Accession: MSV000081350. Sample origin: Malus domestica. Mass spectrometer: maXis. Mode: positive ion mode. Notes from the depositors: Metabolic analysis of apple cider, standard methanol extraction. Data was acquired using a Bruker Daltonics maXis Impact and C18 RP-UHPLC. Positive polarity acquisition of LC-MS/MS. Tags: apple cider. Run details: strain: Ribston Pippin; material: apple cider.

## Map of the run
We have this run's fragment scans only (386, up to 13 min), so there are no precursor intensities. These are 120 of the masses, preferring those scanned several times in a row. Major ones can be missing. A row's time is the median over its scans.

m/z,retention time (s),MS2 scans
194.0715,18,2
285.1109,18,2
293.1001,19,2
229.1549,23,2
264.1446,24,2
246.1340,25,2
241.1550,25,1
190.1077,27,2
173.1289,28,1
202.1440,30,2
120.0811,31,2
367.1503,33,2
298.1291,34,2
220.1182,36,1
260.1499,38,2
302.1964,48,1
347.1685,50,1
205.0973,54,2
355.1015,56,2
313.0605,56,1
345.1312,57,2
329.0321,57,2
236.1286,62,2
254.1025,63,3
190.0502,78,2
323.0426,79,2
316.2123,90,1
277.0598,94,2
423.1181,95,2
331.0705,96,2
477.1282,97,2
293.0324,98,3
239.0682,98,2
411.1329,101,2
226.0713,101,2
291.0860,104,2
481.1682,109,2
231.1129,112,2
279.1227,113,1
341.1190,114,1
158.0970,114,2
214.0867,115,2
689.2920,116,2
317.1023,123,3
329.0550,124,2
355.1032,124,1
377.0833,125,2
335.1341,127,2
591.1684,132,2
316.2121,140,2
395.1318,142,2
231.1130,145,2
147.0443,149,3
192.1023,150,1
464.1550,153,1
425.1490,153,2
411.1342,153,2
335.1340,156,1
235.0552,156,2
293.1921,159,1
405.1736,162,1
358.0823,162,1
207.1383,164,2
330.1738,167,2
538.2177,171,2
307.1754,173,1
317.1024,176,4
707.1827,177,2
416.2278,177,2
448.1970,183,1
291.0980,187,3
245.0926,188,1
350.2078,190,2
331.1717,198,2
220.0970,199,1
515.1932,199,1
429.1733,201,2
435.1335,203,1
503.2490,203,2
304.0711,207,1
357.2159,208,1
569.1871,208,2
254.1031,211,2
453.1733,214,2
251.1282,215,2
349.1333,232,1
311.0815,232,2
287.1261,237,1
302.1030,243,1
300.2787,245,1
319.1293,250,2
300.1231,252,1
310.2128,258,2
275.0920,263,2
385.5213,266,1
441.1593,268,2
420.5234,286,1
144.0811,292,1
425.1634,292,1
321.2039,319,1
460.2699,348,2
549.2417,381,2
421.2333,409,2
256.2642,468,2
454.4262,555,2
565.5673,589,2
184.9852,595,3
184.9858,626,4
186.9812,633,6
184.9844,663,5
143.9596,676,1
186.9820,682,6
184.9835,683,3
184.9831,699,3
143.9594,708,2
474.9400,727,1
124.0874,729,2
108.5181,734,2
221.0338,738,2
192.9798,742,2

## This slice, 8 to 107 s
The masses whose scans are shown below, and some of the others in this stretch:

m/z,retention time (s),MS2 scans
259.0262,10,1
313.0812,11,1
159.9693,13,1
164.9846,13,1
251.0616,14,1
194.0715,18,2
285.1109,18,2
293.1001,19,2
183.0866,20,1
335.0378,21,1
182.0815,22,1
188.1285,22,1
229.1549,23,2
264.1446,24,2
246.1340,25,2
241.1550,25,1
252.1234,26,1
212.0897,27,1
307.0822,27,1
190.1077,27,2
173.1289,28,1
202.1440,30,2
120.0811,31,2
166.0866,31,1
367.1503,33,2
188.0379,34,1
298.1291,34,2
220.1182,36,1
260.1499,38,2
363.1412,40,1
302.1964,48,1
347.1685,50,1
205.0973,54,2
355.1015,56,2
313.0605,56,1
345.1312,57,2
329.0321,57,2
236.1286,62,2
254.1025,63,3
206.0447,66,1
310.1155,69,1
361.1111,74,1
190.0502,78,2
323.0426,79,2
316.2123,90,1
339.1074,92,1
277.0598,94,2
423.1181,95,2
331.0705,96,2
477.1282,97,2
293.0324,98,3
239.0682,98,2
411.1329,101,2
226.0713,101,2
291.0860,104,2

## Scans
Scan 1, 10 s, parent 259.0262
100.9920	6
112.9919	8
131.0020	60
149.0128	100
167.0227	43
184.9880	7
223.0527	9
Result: Likely metal adduct ion.

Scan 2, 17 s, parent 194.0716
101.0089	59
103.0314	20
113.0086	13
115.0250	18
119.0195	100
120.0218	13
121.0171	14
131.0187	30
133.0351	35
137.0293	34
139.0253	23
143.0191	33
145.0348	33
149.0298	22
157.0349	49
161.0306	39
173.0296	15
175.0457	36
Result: Unassigned.

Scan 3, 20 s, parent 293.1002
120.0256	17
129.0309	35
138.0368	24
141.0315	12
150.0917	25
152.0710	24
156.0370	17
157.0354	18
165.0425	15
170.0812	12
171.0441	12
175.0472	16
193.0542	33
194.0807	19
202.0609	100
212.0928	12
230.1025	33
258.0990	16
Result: Fragments with one fitting formula: 152.0710 C8H10NO2+, 150.0917 C9H12NO+.

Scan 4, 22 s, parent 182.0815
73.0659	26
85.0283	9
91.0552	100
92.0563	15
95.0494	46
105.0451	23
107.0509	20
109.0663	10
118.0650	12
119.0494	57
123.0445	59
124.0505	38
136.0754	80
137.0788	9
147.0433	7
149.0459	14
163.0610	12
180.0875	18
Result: Likely Tyrosine, NC(Cc1ccc(O)cc1)C(=O)O (C9H11NO3, [M+H]+). Class: Carboxylic acids and derivatives.
Candidates for C9H11NO3 [M+H]+, with the chance of each:
  0.87 Tyrosine, NC(Cc1ccc(O)cc1)C(=O)O
  0.13 none of these
Peak assignments:
  136.0754: C8H10NO+ tyrosine immonium
  123.0445: C7H7O2+ (loss of C2H5NO)
  119.0494: C8H7O+ (loss of CH5NO2)
  118.0650: C8H8N+ (loss of CH2O2 + H2O)
  95.0494: C6H7O+ from *c1ccc(O)cc1
  91.0552: C7H7+ benzyl/tropylium
  85.0283: C4H5O2+ (loss of C5H7NO)
  73.0659: C4H9O+

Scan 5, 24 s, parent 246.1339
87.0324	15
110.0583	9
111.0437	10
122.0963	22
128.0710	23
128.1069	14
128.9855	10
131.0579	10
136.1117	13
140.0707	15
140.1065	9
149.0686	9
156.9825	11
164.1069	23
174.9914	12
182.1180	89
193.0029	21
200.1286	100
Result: Tentatively CC(C)CC(C(=O)O)N1CC(O)CC1C(=O)O or a related isomer (C11H19NO5, [M+H]+). Class: Carboxylic acids and derivatives.
Candidates for C11H19NO5 [M+H]+, with the chance of each:
  0.42 CC(C)CC(C(=O)O)N1CC(O)CC1C(=O)O
  0.03 CC(=O)C(CCC(=O)O)NC(C(=O)O)C(C)C (in silico)
  0.55 none of these
Peak assignments:
  200.1286: C10H18NO3+ (loss of CH2O2)
  182.1180: C10H16NO2+ (loss of CH2O2 + H2O)
  164.1069: C10H14NO+
  140.1065: C8H14NO+
  140.0707: C7H10NO2+
  136.1117: C9H14N+
  128.1069: C7H14NO+
  128.0710: C6H10NO2+
  122.0963: C8H12N+
  111.0437: C6H7O2+

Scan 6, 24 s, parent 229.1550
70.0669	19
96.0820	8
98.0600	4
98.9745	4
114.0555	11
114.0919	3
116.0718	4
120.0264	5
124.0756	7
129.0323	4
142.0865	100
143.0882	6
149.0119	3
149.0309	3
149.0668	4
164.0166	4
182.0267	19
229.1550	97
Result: [M]+ of C11H21N2O3; best candidate, uncertain: Tmap, CC(C(=O)N1CCCC1C(=O)[O-])[N+](C)(C)C. A better scan would help confirm this.
Candidates for C11H20N2O3 [M]+, with the chance of each:
  0.63 Tmap, CC(C(=O)N1CCCC1C(=O)[O-])[N+](C)(C)C
  0.37 none of these
Peak assignments:
  229.1550: precursor
  142.0865: C7H12NO2+ (loss of C4H9NO)
  124.0756: C7H10NO+
  116.0718: C5H10NO2+
  114.0555: C5H8NO2+
  96.0820: C6H10N+

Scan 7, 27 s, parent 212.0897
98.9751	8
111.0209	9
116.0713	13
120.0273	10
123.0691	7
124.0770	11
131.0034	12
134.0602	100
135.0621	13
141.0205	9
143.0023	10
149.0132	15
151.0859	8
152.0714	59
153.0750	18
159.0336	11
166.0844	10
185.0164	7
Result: Best ion formula, uncertain: C8H15NNaO4+.
Peak assignments:
  166.0844: C7H13NNaO2+ (loss of CH2O2)
  152.0714: C8H10NO2+
  134.0602: C8H8NO+
  124.0770: C7H10NO+
  116.0713: C5H10NO2+ (loss of C3H5NaO2)

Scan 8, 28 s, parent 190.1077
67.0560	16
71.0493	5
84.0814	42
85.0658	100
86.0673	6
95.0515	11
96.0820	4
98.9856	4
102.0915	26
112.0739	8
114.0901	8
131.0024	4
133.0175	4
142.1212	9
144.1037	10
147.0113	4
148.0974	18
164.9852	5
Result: Ion formula C8H16NO4+; adduct and structure open. A better scan would help confirm this.
Peak assignments:
  148.0974: C6H14NO3+ (loss of C2H2O)
  102.0915: C5H12NO+ (loss of C3H4O3)
  85.0658: C5H9O+
  84.0814: C5H10N+
  71.0493: C4H7O+

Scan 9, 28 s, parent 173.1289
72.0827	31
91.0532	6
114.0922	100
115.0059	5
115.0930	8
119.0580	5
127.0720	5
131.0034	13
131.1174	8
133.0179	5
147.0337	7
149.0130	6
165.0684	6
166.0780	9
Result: Likely N-(4-acetamidobutyl)acetamide, CC(=O)NCCCCNC(C)=O (C8H16N2O2, [M+H]+). Class: Carboxylic acids and derivatives. A better scan would help confirm this.
Candidates for C8H16N2O2 [M+H]+, with the chance of each:
  0.72 N-(4-acetamidobutyl)acetamide, CC(=O)NCCCCNC(C)=O
  0.28 none of these
Peak assignments:
  131.1174: C6H15N2O+ (loss of C2H2O)
  114.0922: C6H12NO+ from *CCCCNC(C)=O

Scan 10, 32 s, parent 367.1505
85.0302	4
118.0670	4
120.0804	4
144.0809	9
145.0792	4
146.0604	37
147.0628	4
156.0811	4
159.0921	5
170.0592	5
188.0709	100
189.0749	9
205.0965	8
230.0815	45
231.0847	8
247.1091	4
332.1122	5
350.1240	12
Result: Ion C17H23N2O7+, likely [M+H]+ of C17H22N2O7; structure open.
Candidates for C17H22N2O7 [M+H]+, with the chance of each:
  0.29 Tryptophan 2-C-mannoside, NC(Cc1c(C2OC(CO)C(O)C(O)C2O)[nH]c2ccccc12)C(=O)O
  0.09 1-beta-D-Glucopyranosyl-L-tryptophan, NC(Cc1cn(C2OC(CO)C(O)C(O)C2O)c2ccccc12)C(=O)O
  0.04 NC(Cc1c[nH]c2ccccc12)C(=O)OC1C(O)OC(CO)C(O)C1O
  0.58 none of these
Peak assignments:
  350.1240: C17H20NO7+ (loss of NH3)
  230.0815: C13H12NO3+
  188.0709: C11H10NO2+
  159.0921: C10H11N2+
  146.0604: C9H8NO+
  144.0809: C10H10N+

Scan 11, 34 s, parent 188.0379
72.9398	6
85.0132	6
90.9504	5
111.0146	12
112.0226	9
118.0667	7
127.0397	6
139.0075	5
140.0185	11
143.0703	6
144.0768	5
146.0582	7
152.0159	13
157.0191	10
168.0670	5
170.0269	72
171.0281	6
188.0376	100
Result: Best ion formula, uncertain: C7H10NO3S+. The call may need more than this one scan.
Candidates for C7H9NO3S [M+H]+, with the chance of each:
  0.13 5-(2-hydroxyethyl)-4-methyl-1,3-thiazole-2-carboxylic acid, Cc1nc(C(=O)O)sc1CCO
  0.87 none of these
Peak assignments:
  188.0376: precursor
  170.0269: C7H8NO2S+ (loss of H2O)
  157.0191: C6H7NO2S+•
  152.0159: C7H6NOS+ (loss of 2 H2O)
  127.0397: C6H7O3+ (loss of CH3NS)
  112.0226: C5H6NS+ (loss of C2H4O3)
  111.0146: C5H5NS+•

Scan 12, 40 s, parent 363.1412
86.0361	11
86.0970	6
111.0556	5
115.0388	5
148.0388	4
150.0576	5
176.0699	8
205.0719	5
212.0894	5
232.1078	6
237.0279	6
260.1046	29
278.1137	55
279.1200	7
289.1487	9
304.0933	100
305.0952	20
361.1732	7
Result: Fragments with one fitting formula: 115.0388 C5H7O3+, 111.0556 C5H7N2O+, 86.0970 C5H12N+.

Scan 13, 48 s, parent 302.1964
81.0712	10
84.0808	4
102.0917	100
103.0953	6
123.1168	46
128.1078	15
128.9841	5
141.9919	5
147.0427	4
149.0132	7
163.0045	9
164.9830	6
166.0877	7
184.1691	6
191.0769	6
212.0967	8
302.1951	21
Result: Ion formula C15H28NO5+; adduct and structure open. A better scan would help confirm this.
Candidates for C15H27NO5 [M+H]+, with the chance of each:
  0.12 CC1(C)CC(OC(=O)CCC(=O)O)CC(C)(C)N1CCO
  0.88 none of these
Peak assignments:
  302.1951: precursor
  128.1078: C7H14NO+
  123.1168: C9H15+
  102.0917: C5H12NO+
  84.0808: C5H10N+

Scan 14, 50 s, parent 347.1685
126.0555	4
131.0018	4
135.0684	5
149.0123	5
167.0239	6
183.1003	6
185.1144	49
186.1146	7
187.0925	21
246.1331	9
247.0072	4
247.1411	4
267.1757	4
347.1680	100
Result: Ion C14H28NaO8+, likely [M+Na]+ of C14H28O8; structure open. A better scan would help confirm this.
Candidates for C14H28O8 [M+Na]+, with the chance of each:
  0.30 CCCCOCCOCCOC1OC(CO)C(O)C(O)C1O
  0.70 none of these
Peak assignments:
  347.1680: precursor
  185.1144: C8H18NaO3+
  183.1003: C8H16NaO3+

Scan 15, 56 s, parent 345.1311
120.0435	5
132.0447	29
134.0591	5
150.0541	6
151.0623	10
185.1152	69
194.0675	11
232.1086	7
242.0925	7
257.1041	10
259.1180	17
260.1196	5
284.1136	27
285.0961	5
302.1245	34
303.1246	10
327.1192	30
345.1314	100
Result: Neutral losses: HNCO to 302.1245.

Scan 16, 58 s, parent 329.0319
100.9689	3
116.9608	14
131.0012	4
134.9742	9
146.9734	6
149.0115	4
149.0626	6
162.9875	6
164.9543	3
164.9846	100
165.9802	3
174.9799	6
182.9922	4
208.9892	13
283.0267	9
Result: Likely inorganic or metal-containing ion.

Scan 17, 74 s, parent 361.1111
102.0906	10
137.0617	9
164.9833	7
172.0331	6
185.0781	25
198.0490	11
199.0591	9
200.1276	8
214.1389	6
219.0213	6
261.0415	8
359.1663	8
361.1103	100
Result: Best ion formula, uncertain: C13H22NaO10+. A better scan would help confirm this.

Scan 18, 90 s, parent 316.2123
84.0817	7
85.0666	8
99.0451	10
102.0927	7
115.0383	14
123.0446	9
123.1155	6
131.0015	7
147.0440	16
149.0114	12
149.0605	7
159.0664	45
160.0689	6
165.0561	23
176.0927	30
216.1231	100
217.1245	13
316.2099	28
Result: Tentatively COC(=O)CCC(=O)OCCN1C(C)(C)CC(O)CC1(C)C or a related isomer (C16H29NO5, [M+H]+). A better scan would help confirm this.
Candidates for C16H29NO5 [M+H]+, with the chance of each:
  0.32 COC(=O)CCC(=O)OCCN1C(C)(C)CC(O)CC1(C)C
  0.14 C=C(CC(=O)OC)OOCCN1C(C)(C)CC(O)CC1(C)C
  0.54 none of these
Peak assignments:
  316.2099: precursor
  216.1231: C10H18NO4+
  176.0927: C7H14NO4+
  159.0664: C7H11O4+
  149.0605: C9H9O2+
  147.0440: C9H7O2+
  123.0446: C7H7O2+
  115.0383: C5H7O3+
  99.0451: C5H7O2+
  84.0817: C5H10N+

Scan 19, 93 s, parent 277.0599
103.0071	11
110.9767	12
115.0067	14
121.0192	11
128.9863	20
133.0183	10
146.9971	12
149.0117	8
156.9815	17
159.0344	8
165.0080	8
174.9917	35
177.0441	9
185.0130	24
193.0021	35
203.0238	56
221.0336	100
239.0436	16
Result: Likely metal adduct ion.

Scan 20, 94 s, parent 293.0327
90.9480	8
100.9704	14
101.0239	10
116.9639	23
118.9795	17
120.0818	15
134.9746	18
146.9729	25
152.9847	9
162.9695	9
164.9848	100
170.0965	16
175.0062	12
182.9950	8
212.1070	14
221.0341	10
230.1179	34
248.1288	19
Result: Likely iron adduct ion: FeC9H17O7+.

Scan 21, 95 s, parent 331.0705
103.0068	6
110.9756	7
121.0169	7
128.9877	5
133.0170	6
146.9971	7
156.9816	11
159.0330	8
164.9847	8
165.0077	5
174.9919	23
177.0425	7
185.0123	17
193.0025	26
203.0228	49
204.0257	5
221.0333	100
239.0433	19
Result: Likely metal adduct ion.

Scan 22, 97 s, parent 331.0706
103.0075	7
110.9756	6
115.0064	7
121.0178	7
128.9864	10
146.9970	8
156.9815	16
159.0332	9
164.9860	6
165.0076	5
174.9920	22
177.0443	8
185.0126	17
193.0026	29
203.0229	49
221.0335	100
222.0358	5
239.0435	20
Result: Likely metal adduct ion.

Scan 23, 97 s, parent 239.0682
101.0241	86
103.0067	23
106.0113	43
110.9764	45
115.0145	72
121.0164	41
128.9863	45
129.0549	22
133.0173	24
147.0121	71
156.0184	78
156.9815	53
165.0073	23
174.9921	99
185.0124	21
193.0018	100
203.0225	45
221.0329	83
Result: Fragments with one fitting formula: 129.0549 C6H9O3+, 101.0241 C4H5O3+.

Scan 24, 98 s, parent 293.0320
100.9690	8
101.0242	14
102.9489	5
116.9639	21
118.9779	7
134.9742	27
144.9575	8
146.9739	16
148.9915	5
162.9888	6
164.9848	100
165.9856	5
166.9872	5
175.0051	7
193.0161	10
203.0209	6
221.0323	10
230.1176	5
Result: Likely iron adduct ion: FeC9H17O7+.

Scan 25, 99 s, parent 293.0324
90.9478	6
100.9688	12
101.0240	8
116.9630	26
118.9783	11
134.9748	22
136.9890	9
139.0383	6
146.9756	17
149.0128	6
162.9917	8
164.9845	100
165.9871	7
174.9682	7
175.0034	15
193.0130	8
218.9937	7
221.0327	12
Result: Likely iron adduct ion: FeC9H17O7+.

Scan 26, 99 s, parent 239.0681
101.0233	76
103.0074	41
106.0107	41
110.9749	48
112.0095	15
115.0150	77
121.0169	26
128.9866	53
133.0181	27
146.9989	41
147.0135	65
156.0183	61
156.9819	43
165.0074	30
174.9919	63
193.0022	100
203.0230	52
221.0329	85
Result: Fragments with one fitting formula: 101.0233 C4H5O3+.

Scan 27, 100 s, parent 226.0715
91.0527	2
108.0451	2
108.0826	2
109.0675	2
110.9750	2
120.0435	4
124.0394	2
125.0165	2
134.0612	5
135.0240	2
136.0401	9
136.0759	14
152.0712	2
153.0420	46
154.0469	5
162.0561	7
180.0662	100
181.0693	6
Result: Tentatively CC(Nc1cc(C(=O)O)ccc1O)C(=O)O or a related isomer (C10H11NO5, [M+H]+). Class: Carboxylic acids and derivatives.
Candidates for C10H11NO5 [M+H]+, with the chance of each:
  0.14 CC(Nc1cc(C(=O)O)ccc1O)C(=O)O
  0.86 none of these
Peak assignments:
  180.0662: C9H10NO3+ (loss of CH2O2)
  162.0561: C9H8NO2+ (loss of CH2O2 + H2O)
  153.0420: C7H7NO3+•
  136.0759: C8H10NO+ (loss of C2H2O4)
  136.0401: C7H6NO2+ (loss of C3H6O3)
  134.0612: C8H8NO+ (loss of C2H4O4)

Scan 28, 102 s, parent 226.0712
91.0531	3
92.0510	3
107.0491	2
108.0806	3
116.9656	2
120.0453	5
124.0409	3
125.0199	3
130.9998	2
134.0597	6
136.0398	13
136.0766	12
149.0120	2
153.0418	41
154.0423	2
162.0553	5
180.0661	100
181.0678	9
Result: Tentatively CC(Nc1cc(C(=O)O)ccc1O)C(=O)O or a related isomer (C10H11NO5, [M+H]+). Class: Carboxylic acids and derivatives.
Candidates for C10H11NO5 [M+H]+, with the chance of each:
  0.15 CC(Nc1cc(C(=O)O)ccc1O)C(=O)O
  0.85 none of these
Peak assignments:
  180.0661: C9H10NO3+ (loss of CH2O2)
  162.0553: C9H8NO2+ (loss of CH2O2 + H2O)
  153.0418: C7H7NO3+•
  136.0766: C8H10NO+ (loss of C2H2O4)
  136.0398: C7H6NO2+ (loss of C3H6O3)
  134.0597: C8H8NO+ (loss of C2H4O4)
  120.0453: C7H6NO+

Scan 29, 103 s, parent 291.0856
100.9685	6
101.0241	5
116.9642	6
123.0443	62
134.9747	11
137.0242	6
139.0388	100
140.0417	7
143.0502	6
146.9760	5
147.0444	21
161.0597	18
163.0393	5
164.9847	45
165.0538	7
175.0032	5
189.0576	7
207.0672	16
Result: Likely epicatechin, Oc1cc(O)c2c(c1)OC(c1ccc(O)c(O)c1)C(O)C2 or a close isomer (C15H14O6, [M+H]+). Class: Flavonoids.
Candidates for C15H14O6 [M+H]+, with the chance of each:
  0.40 epicatechin, Oc1cc(O)c2c(c1)OC(c1ccc(O)c(O)c1)C(O)C2
  0.60 none of these
Peak assignments:
  163.0393: C9H7O3+
  161.0597: C10H9O2+
  147.0444: C9H7O2+
  143.0502: C10H7O+
  139.0388: C7H7O3+
  137.0242: C7H5O3+
  123.0443: C7H7O2+
  101.0241: C4H5O3+

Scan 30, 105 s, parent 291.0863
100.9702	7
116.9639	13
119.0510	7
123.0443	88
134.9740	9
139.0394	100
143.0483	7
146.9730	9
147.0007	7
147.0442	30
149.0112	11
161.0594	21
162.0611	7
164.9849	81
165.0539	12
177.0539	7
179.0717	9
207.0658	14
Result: Best ion formula, uncertain: C15H15O6+. Another ion of the same compound would help confirm this.
Peak assignments:
  207.0658: C11H11O4+ (loss of C4H4O2)
  179.0717: C10H11O3+
  161.0594: C10H9O2+
  147.0442: C9H7O2+
  139.0394: C7H7O3+
  123.0443: C7H7O2+

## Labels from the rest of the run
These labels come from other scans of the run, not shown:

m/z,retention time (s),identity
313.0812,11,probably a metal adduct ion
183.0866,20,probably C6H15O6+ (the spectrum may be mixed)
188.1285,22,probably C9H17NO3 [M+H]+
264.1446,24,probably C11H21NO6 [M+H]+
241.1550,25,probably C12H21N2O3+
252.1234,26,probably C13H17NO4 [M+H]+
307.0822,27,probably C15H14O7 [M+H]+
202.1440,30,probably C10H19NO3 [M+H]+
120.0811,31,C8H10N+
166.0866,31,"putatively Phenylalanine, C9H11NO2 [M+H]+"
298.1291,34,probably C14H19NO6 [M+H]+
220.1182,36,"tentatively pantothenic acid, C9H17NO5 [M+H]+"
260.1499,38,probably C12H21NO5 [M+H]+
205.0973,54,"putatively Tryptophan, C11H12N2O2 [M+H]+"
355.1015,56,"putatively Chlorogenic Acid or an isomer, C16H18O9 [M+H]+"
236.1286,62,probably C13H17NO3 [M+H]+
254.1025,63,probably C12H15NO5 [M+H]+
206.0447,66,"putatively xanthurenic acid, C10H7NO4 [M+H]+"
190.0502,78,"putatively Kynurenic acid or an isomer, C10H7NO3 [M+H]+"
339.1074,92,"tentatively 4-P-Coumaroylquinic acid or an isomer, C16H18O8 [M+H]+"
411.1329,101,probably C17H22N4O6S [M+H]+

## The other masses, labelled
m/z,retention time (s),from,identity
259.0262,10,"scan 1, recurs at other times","probably a metal adduct ion (perhaps background, or a peak's tail)"
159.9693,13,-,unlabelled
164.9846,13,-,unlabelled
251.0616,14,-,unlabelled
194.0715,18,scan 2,unlabelled
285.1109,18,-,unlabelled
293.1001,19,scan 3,unlabelled
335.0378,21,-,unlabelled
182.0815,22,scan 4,"likely Tyrosine, C9H11NO3 [M+H]+"
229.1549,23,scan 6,"tentatively Tmap, C11H21N2O3 [M]+"
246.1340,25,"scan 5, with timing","tentatively CC(C)CC(C(=O)O)N1CC(O)CC1C(=O)O or an isomer, C11H19NO5 [M+H]+, though it may just be [M+H-H2O]+ of the molecule that gives 264.1446 (C11H21NO6)"
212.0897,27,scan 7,tentatively C8H15NNaO4+
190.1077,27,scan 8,probably C8H16NO4+
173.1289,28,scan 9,"likely N-(4-acetamidobutyl)acetamide, C8H16N2O2 [M+H]+"
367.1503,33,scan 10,probably C17H22N2O7 [M+H]+
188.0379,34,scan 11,tentatively C7H10NO3S+
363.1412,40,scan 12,unlabelled
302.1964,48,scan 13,probably C15H28NO5+
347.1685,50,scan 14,probably C14H28O8 [M+Na]+
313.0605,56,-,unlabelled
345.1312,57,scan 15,unlabelled
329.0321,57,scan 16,probably an inorganic or metal-containing ion
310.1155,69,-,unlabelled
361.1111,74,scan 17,tentatively C13H22NaO10+
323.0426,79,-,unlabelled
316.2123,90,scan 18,"tentatively COC(=O)CCC(=O)OCCN1C(C)(C)CC(O)CC1(C)C or an isomer, C16H29NO5 [M+H]+, usually a lab contaminant"
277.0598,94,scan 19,probably a metal adduct ion
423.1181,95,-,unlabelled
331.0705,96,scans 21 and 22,probably a metal adduct ion
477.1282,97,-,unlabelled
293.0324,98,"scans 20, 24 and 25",probably an iron adduct ion
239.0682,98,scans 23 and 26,unlabelled
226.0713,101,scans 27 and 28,"tentatively CC(Nc1cc(C(=O)O)ccc1O)C(=O)O or an isomer, C10H11NO5 [M+H]+"
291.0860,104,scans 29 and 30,"likely epicatechin or an isomer, C15H14O6 [M+H]+"